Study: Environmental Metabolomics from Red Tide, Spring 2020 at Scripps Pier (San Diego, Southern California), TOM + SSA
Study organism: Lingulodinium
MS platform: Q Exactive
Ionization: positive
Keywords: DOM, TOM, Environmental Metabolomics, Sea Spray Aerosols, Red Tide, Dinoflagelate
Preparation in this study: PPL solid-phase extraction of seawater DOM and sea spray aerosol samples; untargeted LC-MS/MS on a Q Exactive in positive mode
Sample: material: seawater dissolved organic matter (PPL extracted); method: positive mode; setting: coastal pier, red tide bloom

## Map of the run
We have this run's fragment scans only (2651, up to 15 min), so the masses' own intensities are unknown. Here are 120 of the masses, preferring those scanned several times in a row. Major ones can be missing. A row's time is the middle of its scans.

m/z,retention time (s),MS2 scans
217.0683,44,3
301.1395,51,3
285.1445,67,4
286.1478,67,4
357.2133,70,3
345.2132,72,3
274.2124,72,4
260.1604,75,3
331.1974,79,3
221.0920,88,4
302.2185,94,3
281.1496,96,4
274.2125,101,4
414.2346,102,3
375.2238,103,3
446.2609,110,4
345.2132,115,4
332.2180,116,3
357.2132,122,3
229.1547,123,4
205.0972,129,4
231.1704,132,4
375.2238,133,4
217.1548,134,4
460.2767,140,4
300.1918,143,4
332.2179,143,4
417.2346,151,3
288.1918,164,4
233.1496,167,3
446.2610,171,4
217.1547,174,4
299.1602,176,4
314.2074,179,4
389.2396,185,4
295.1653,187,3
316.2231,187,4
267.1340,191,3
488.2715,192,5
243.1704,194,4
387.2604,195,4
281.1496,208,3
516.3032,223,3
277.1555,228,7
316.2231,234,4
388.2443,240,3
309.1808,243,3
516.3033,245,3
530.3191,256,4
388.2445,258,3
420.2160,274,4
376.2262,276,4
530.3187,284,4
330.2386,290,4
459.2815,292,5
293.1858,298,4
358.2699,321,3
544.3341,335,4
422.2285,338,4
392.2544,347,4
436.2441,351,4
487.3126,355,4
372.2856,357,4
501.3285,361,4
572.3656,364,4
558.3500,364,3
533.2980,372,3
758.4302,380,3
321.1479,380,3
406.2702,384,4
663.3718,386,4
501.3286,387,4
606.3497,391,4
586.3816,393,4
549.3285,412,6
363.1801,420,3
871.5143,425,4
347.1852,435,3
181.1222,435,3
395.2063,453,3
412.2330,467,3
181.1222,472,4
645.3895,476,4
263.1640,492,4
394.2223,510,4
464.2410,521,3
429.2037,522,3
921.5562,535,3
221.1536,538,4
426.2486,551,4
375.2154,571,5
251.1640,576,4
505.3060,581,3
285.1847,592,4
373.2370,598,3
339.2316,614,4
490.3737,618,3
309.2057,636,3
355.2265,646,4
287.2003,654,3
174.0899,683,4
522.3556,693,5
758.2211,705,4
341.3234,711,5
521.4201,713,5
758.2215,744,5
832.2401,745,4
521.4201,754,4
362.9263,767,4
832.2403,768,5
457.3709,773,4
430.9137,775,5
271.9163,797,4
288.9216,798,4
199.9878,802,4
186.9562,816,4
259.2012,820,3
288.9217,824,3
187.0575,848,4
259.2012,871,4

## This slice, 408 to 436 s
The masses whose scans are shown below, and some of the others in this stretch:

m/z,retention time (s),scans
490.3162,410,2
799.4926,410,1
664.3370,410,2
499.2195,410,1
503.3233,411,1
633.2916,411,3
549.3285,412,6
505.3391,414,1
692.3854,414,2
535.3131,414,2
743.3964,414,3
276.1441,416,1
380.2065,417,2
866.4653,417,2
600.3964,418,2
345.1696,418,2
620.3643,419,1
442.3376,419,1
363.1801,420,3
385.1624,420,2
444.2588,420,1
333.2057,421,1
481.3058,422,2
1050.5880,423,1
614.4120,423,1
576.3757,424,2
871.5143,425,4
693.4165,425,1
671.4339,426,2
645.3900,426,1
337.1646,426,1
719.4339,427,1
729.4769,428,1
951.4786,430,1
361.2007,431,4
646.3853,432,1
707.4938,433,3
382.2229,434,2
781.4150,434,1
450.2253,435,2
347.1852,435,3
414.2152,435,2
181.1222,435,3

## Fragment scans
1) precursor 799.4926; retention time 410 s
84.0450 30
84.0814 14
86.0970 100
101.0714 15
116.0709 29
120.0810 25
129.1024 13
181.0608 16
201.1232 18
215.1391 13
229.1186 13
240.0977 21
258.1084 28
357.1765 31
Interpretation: Fragments with one fitting formula: 116.0709 C5H10NO2+, 101.0714 C4H9N2O+, 86.0970 C5H12N+, 84.0450 C4H6NO+. Commonly read as 86.0970 (leucine or isoleucine immonium), 84.0450 (glutamate or glutamine fragment), though other structures fit.

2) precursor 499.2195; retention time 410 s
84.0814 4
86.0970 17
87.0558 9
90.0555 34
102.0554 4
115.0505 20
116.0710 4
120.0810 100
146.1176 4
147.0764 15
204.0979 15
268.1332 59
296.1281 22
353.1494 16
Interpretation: Fragments with one fitting formula: 147.0764 C5H11N2O3+, 115.0505 C4H7N2O2+, 90.0555 C3H8NO2+, 87.0558 C3H7N2O+, 86.0970 C5H12N+. Commonly read as 86.0970 (leucine or isoleucine immonium), though other structures fit.

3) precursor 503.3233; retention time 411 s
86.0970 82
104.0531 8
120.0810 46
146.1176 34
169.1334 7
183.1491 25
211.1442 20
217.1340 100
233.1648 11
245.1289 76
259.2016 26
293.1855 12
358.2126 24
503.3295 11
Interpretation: Best ion formula, uncertain: C27H43N4O5+. The call may need more than this one scan.
Assigned peaks:
  m/z 86.0970 C5H12N+
  m/z 146.1176 C7H16NO2+
  m/z 169.1334 C9H17N2O+
  m/z 183.1491 C10H19N2O+
  m/z 211.1442 C11H19N2O2+
  m/z 217.1340 C13H17N2O+
  m/z 233.1648 C14H21N2O+
  m/z 245.1289 C14H17N2O2+
  m/z 259.2016 C13H27N2O3+
  m/z 293.1855 C16H25N2O3+
  m/z 358.2126 C20H28N3O3+

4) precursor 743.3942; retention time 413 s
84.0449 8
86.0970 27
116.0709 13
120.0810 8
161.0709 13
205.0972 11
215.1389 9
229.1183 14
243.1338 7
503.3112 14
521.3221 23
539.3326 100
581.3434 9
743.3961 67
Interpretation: Fragments with one fitting formula: 116.0709 C5H10NO2+, 86.0970 C5H12N+, 84.0449 C4H6NO+. Commonly read as 86.0970 (leucine or isoleucine immonium), though other structures fit.

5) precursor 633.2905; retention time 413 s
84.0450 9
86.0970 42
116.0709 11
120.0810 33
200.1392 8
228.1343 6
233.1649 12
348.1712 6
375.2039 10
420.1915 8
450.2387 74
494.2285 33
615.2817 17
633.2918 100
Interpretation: C34H41N4O8+; most likely C34H40N4O8 as [M+H]+. No structure assigned. Likely class: Tetrapyrroles and derivatives.
Assigned peaks:
  m/z 84.0450 C4H6NO+
  m/z 86.0970 C5H12N+
  m/z 116.0709 C5H10NO2+
  m/z 200.1392 C9H18N3O2+
  m/z 228.1343 C10H18N3O3+
  m/z 233.1649 C14H21N2O+
  m/z 348.1712 C21H22N3O2+
  m/z 375.2039 C19H27N4O4+
  m/z 420.1915 C24H26N3O4+
  m/z 450.2387 C26H32N3O4+
  m/z 494.2285 C27H32N3O6+
  m/z 615.2817 C34H39N4O7+
  m/z 633.2918 C34H41N4O8+ (precursor)

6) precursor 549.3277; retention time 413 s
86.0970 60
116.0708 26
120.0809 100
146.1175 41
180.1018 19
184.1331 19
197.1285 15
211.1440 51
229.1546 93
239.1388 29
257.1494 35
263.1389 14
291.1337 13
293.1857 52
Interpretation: C28H45N4O7+; most likely C28H44N4O7 as [M+H]+. No structure assigned. Likely class: Polypeptides.
Assigned peaks:
  m/z 86.0970 C5H12N+
  m/z 116.0708 C5H10NO2+
  m/z 146.1175 C7H16NO2+
  m/z 180.1018 C10H14NO2+
  m/z 184.1331 C10H18NO2+
  m/z 197.1285 C10H17N2O2+
  m/z 211.1440 C11H19N2O2+
  m/z 229.1546 C11H21N2O3+
  m/z 239.1388 C12H19N2O3+
  m/z 257.1494 C12H21N2O4+
  m/z 263.1389 C14H19N2O3+
  m/z 291.1337 C15H19N2O4+
  m/z 293.1857 C16H25N2O3+

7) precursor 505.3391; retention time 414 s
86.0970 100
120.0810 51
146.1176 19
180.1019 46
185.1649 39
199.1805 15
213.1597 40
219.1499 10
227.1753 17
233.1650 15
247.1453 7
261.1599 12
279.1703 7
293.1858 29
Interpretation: C27H45N4O5+; most likely C27H44N4O5 as [M+H]+. No structure assigned. Likely class: Polypeptides.
Candidates for C27H44N4O5 [M+H]+, with the chance of each:
  COC(=O)C(Cc1ccccc1)NC(=O)C(CC(C)C)NC(=O)C(CC(C)C)NC(=O)C(N)C(C)C (in silico) (6%)
  COC(=O)C(Cc1ccccc1)NC(=O)C(CC(C)C)NC(=O)C(NC(=O)C(N)CC(C)C)C(C)C (in silico) (4%)
  something else (90%)
Assigned peaks:
  m/z 86.0970 C5H12N+
  m/z 146.1176 C7H16NO2+
  m/z 180.1019 C10H14NO2+
  m/z 185.1649 C10H21N2O+
  m/z 199.1805 C11H23N2O+
  m/z 213.1597 C11H21N2O2+
  m/z 219.1499 C13H19N2O+
  m/z 227.1753 C12H23N2O2+
  m/z 233.1650 C14H21N2O+
  m/z 261.1599 C15H21N2O2+
  m/z 279.1703 C15H23N2O3+
  m/z 293.1858 C16H25N2O3+

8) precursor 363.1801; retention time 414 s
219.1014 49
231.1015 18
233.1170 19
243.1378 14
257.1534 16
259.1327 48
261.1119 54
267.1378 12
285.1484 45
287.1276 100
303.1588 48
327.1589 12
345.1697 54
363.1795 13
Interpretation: C20H27O6+; most likely C20H26O6 as [M+H]+. No structure assigned.
Assigned peaks:
  m/z 219.1014 C13H15O3+
  m/z 231.1015 C14H15O3+
  m/z 233.1170 C14H17O3+
  m/z 243.1378 C16H19O2+
  m/z 257.1534 C17H21O2+
  m/z 259.1327 C16H19O3+
  m/z 261.1119 C15H17O4+
  m/z 267.1378 C18H19O2+
  m/z 285.1484 C18H21O3+
  m/z 287.1276 C17H19O4+
  m/z 303.1588 C18H23O4+
  m/z 327.1589 C20H23O4+
  m/z 345.1697 C20H25O5+
  m/z 363.1795 C20H27O6+ (precursor)

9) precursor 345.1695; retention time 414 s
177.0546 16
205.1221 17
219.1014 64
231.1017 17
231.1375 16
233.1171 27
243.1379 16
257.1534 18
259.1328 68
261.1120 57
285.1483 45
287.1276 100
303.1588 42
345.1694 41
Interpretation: Elutes with scan 8, and together they fit one molecule, C20H26O6, as [M+H]+ there and [M+H-H2O]+ here. The ion is then C20H25O5+.
Assigned peaks:
  m/z 177.0546 C10H9O3+
  m/z 205.1221 C13H17O2+
  m/z 219.1014 C13H15O3+
  m/z 231.1017 C14H15O3+
  m/z 231.1375 C15H19O2+
  m/z 233.1171 C14H17O3+
  m/z 243.1379 C16H19O2+
  m/z 257.1534 C17H21O2+
  m/z 259.1328 C16H19O3+
  m/z 261.1120 C15H17O4+
  m/z 285.1483 C18H21O3+
  m/z 287.1276 C17H19O4+
  m/z 303.1588 C18H23O4+
  m/z 345.1694 C20H25O5+ (precursor)

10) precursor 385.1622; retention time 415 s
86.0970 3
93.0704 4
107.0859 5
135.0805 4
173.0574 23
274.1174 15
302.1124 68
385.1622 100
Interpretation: Comes out with scan 8, and the two masses fit one molecule, C20H26O6, as [M+H]+ there and [M+Na]+ here. So this ion is probably C20H26NaO6+.
Assigned peaks:
  m/z 93.0704 C7H9+
  m/z 107.0859 C8H11+
  m/z 135.0805 C9H11O+
  m/z 173.0574 C9H10NaO2+
  m/z 274.1174 C14H19NaO4+•
  m/z 302.1124 C15H19NaO5+•
  m/z 385.1622 C20H26NaO6+ (precursor)

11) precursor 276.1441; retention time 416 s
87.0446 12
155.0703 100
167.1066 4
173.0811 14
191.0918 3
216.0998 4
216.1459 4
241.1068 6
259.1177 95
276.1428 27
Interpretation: Composition C12H22NO6+; not identified further.
Assigned peaks:
  m/z 87.0446 C4H7O2+
  m/z 155.0703 C8H11O3+
  m/z 173.0811 C8H13O4+
  m/z 241.1068 C12H17O5+
  m/z 259.1177 C12H19O6+
  m/z 276.1428 C12H22NO6+ (precursor)

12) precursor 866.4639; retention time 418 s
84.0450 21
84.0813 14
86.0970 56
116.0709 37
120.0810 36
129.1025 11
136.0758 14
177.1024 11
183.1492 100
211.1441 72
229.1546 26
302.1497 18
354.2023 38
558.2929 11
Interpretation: Best ion formula, uncertain: C44H64N7O11+.
Assigned peaks:
  m/z 84.0450 C4H6NO+
  m/z 84.0813 C5H10N+
  m/z 86.0970 C5H12N+
  m/z 116.0709 C5H10NO2+
  m/z 136.0758 C8H10NO+
  m/z 177.1024 C10H13N2O+
  m/z 183.1492 C10H19N2O+
  m/z 211.1441 C11H19N2O2+
  m/z 229.1546 C11H21N2O3+
  m/z 302.1497 C16H20N3O3+
  m/z 354.2023 C17H28N3O5+

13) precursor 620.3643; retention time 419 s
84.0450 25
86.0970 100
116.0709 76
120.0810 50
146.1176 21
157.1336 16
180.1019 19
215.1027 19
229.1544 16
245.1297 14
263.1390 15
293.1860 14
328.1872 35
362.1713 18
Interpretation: C31H50N5O8+; most likely C31H49N5O8 as [M+H]+. No structure assigned.
Assigned peaks:
  m/z 84.0450 C4H6NO+
  m/z 86.0970 C5H12N+
  m/z 116.0709 C5H10NO2+
  m/z 146.1176 C7H16NO2+
  m/z 157.1336 C8H17N2O+
  m/z 180.1019 C10H14NO2+
  m/z 215.1027 C9H15N2O4+
  m/z 229.1544 C11H21N2O3+
  m/z 263.1390 C14H19N2O3+
  m/z 293.1860 C16H25N2O3+
  m/z 328.1872 C15H26N3O5+
  m/z 362.1713 C18H24N3O5+

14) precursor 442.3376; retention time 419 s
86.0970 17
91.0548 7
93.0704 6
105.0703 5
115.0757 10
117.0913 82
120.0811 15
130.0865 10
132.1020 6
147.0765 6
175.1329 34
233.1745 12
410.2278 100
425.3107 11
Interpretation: Best ion formula, uncertain: C21H48NO8+. Likely class: Organooxygen compounds.
Assigned peaks:
  m/z 91.0548 C7H7+
  m/z 93.0704 C7H9+
  m/z 105.0703 C8H9+
  m/z 115.0757 C6H11O2+
  m/z 117.0913 C6H13O2+
  m/z 175.1329 C9H19O3+
  m/z 233.1745 C12H25O4+
  m/z 425.3107 C21H45O8+

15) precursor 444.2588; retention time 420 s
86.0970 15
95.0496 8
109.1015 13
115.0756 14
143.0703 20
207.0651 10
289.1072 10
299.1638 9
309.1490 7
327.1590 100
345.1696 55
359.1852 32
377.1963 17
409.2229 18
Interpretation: C22H38NO8+; most likely C22H34O8 as [M+NH4]+. No structure assigned.
Assigned peaks:
  m/z 95.0496 C6H7O+
  m/z 109.1015 C8H13+
  m/z 115.0756 C6H11O2+
  m/z 143.0703 C7H11O3+
  m/z 207.0651 C11H11O4+
  m/z 299.1638 C19H23O3+
  m/z 327.1590 C20H23O4+
  m/z 345.1696 C20H25O5+
  m/z 359.1852 C21H27O5+
  m/z 377.1963 C21H29O6+
  m/z 409.2229 C22H33O7+

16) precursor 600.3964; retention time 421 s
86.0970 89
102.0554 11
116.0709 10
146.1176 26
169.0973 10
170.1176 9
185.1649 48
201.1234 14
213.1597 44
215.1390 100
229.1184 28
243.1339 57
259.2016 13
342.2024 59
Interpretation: C29H54N5O8+; most likely C29H53N5O8 as [M+H]+. No structure assigned.
Assigned peaks:
  m/z 86.0970 C5H12N+
  m/z 102.0554 C4H8NO2+
  m/z 116.0709 C5H10NO2+
  m/z 146.1176 C7H16NO2+
  m/z 169.0973 C8H13N2O2+
  m/z 170.1176 C9H16NO2+
  m/z 185.1649 C10H21N2O+
  m/z 201.1234 C9H17N2O3+
  m/z 213.1597 C11H21N2O2+
  m/z 215.1390 C10H19N2O3+
  m/z 229.1184 C10H17N2O4+
  m/z 243.1339 C11H19N2O4+
  m/z 259.2016 C13H27N2O3+
  m/z 342.2024 C16H28N3O5+

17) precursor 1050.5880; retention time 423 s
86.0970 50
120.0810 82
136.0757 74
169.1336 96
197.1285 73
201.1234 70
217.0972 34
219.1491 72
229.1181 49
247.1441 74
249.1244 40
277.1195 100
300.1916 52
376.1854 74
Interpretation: Fragments with one fitting formula: 169.1336 C9H17N2O+, 136.0757 C8H10NO+, 86.0970 C5H12N+. Commonly read as 136.0757 (tyrosine immonium), 86.0970 (leucine or isoleucine immonium), though other structures fit.

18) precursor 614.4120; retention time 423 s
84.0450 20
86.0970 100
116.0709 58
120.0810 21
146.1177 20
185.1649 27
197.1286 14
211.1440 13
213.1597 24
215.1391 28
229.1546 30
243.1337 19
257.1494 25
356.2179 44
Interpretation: Fragments with one fitting formula: 146.1177 C7H16NO2+, 116.0709 C5H10NO2+, 86.0970 C5H12N+.

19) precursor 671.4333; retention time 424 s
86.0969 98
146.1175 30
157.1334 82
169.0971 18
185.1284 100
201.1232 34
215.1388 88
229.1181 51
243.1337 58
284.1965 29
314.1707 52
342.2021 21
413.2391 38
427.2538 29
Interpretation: C32H59N6O9+; most likely C32H58N6O9 as [M+H]+. No structure assigned.
Assigned peaks:
  m/z 86.0969 C5H12N+
  m/z 146.1175 C7H16NO2+
  m/z 157.1334 C8H17N2O+
  m/z 169.0971 C8H13N2O2+
  m/z 185.1284 C9H17N2O2+
  m/z 201.1232 C9H17N2O3+
  m/z 215.1388 C10H19N2O3+
  m/z 229.1181 C10H17N2O4+
  m/z 243.1337 C11H19N2O4+
  m/z 284.1965 C14H26N3O3+
  m/z 314.1707 C14H24N3O5+
  m/z 342.2021 C16H28N3O5+
  m/z 413.2391 C19H33N4O6+

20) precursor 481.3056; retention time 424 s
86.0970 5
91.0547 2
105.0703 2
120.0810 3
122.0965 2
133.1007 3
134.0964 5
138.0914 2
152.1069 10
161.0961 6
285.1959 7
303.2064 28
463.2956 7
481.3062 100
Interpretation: Composition C29H41N2O4+; not identified further.
Assigned peaks:
  m/z 86.0970 C5H12N+
  m/z 91.0547 C7H7+
  m/z 105.0703 C8H9+
  m/z 122.0965 C8H12N+
  m/z 133.1007 C10H13+
  m/z 134.0964 C9H12N+
  m/z 138.0914 C8H12NO+
  m/z 152.1069 C9H14NO+
  m/z 161.0961 C11H13O+
  m/z 285.1959 C18H25N2O+
  m/z 303.2064 C18H27N2O2+
  m/z 463.2956 C29H39N2O3+
  m/z 481.3062 C29H41N2O4+ (precursor)

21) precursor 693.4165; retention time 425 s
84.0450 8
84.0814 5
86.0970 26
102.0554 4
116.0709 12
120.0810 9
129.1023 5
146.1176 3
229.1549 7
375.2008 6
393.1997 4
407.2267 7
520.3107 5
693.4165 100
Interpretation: Elutes with scan 19, and the two masses fit one molecule, C32H58N6O9, as [M+H]+ there and [M+Na]+ here. So this ion is probably C32H58N6NaO9+.
Assigned peaks:
  m/z 84.0450 C4H6NO+
  m/z 84.0814 C5H10N+
  m/z 86.0970 C5H12N+
  m/z 102.0554 C4H8NO2+
  m/z 116.0709 C5H10NO2+
  m/z 146.1176 C7H16NO2+
  m/z 229.1549 C11H21N2O3+
  m/z 393.1997 C18H30N2NaO6+
  m/z 520.3107 C24H43N5NaO6+
  m/z 693.4165 C32H58N6NaO9+ (precursor)

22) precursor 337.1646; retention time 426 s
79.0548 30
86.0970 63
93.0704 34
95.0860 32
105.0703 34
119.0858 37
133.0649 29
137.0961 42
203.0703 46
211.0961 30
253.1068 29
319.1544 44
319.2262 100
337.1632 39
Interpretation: Losses from the precursor: H2O to 319.1544. Fragments with one fitting formula: 137.0961 C9H13O+, 119.0858 C9H11+, 105.0703 C8H9+, 95.0860 C7H11+, 93.0704 C7H9+, 86.0970 C5H12N+, 79.0548 C6H7+. Commonly read as 86.0970 (leucine or isoleucine immonium), though other structures fit.

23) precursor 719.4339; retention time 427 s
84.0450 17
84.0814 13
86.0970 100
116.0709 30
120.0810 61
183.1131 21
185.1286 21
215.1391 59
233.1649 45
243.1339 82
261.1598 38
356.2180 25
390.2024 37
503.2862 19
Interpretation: C36H59N6O9+; most likely C36H58N6O9 as [M+H]+. No structure assigned.
Assigned peaks:
  m/z 84.0450 C4H6NO+
  m/z 84.0814 C5H10N+
  m/z 86.0970 C5H12N+
  m/z 116.0709 C5H10NO2+
  m/z 183.1131 C9H15N2O2+
  m/z 185.1286 C9H17N2O2+
  m/z 215.1391 C10H19N2O3+
  m/z 233.1649 C14H21N2O+
  m/z 243.1339 C11H19N2O4+
  m/z 261.1598 C15H21N2O2+
  m/z 356.2180 C17H30N3O5+
  m/z 390.2024 C20H28N3O5+
  m/z 503.2862 C26H39N4O6+

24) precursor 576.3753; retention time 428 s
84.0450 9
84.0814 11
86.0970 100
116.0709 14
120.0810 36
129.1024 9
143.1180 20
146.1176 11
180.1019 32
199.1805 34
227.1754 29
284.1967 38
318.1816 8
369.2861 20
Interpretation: C30H50N5O6+; most likely C30H49N5O6 as [M+H]+. No structure assigned. Likely class: Polypeptides.
Assigned peaks:
  m/z 84.0450 C4H6NO+
  m/z 84.0814 C5H10N+
  m/z 86.0970 C5H12N+
  m/z 116.0709 C5H10NO2+
  m/z 143.1180 C7H15N2O+
  m/z 146.1176 C7H16NO2+
  m/z 180.1019 C10H14NO2+
  m/z 199.1805 C11H23N2O+
  m/z 227.1754 C12H23N2O2+
  m/z 284.1967 C14H26N3O3+
  m/z 318.1816 C17H24N3O3+
  m/z 369.2861 C19H37N4O3+

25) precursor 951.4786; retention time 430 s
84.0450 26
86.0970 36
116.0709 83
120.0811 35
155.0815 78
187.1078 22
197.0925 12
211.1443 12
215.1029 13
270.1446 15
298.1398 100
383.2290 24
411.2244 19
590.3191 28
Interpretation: Fragments with one fitting formula: 155.0815 C7H11N2O2+, 116.0709 C5H10NO2+.

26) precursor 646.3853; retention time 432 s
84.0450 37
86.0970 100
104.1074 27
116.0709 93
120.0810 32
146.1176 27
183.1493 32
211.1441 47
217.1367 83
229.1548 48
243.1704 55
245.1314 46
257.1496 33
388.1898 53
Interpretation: Fragments with one fitting formula: 146.1176 C7H16NO2+, 116.0709 C5H10NO2+, 104.1074 C5H14NO+. Commonly read as 104.1074 (choline), though other structures fit.

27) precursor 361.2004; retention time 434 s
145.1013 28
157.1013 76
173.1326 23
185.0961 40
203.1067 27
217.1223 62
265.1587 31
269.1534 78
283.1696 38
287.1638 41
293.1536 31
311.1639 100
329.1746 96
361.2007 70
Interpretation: Composition C21H29O5+; not identified further.
Assigned peaks:
  m/z 145.1013 C11H13+
  m/z 157.1013 C12H13+
  m/z 173.1326 C13H17+
  m/z 185.0961 C13H13O+
  m/z 203.1067 C13H15O2+
  m/z 217.1223 C14H17O2+
  m/z 265.1587 C19H21O+
  m/z 269.1534 C18H21O2+
  m/z 283.1696 C19H23O2+
  m/z 287.1638 C18H23O3+
  m/z 293.1536 C20H21O2+
  m/z 311.1639 C20H23O3+
  m/z 329.1746 C20H25O4+
  m/z 361.2007 C21H29O5+ (precursor)

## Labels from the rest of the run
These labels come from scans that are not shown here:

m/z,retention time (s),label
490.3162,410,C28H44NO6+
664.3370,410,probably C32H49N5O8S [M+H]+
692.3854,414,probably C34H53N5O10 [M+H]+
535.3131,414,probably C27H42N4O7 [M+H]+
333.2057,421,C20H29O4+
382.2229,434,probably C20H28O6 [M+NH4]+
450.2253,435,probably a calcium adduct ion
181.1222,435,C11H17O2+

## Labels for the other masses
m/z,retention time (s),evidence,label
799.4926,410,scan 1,unlabelled
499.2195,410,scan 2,unlabelled
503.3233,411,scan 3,tentatively C27H43N4O5+
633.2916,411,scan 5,probably C34H40N4O8 [M+H]+
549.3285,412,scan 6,probably C28H44N4O7 [M+H]+
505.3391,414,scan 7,probably C27H44N4O5 [M+H]+
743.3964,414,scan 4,unlabelled
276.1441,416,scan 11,C12H22NO6+
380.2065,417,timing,probably [M+NH4]+ of the molecule that gives 363.1801 (C20H26O6)
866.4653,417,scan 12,tentatively C44H64N7O11+
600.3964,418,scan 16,probably C29H53N5O8 [M+H]+
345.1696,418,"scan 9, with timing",probably [M+H-H2O]+ of the molecule that gives 363.1801 (C20H26O6)
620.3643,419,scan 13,probably C31H49N5O8 [M+H]+
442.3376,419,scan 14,tentatively C21H48NO8+
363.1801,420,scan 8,probably C20H26O6 [M+H]+
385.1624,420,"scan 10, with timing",probably [M+Na]+ of the molecule that gives 363.1801 (C20H26O6)
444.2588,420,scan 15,probably C22H34O8 [M+NH4]+
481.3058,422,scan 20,C29H41N2O4+
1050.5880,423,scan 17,unlabelled
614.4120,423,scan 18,unlabelled
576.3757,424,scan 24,probably C30H49N5O6 [M+H]+
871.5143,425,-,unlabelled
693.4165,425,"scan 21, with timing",probably [M+Na]+ of the molecule that gives 671.4339 (C32H58N6O9)
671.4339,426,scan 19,probably C32H58N6O9 [M+H]+
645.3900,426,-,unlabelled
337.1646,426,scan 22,unlabelled
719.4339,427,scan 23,probably C36H58N6O9 [M+H]+
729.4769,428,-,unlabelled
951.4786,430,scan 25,unlabelled
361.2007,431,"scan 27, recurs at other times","C21H29O5+ (perhaps background, or a peak's tail)"
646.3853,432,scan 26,unlabelled
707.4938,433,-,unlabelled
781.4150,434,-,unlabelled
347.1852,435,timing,probably [M+H-H2O]+ of the molecule that gives 382.2229 (C20H28O6)
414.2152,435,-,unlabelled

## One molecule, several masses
- At 420 s, 4 masses probably come from one molecule, C20H26O6: 363.1801 [M+H]+, 385.1624 [M+Na]+, 380.2065 [M+NH4]+ and 345.1696 [M+H-H2O]+.
- At 426 s, 2 masses probably come from one molecule, C32H58N6O9: 671.4339 [M+H]+ and 693.4165 [M+Na]+.
- At 434 s, 2 masses probably come from one molecule, C20H28O6: 382.2229 [M+NH4]+ and 347.1852 [M+H-H2O]+.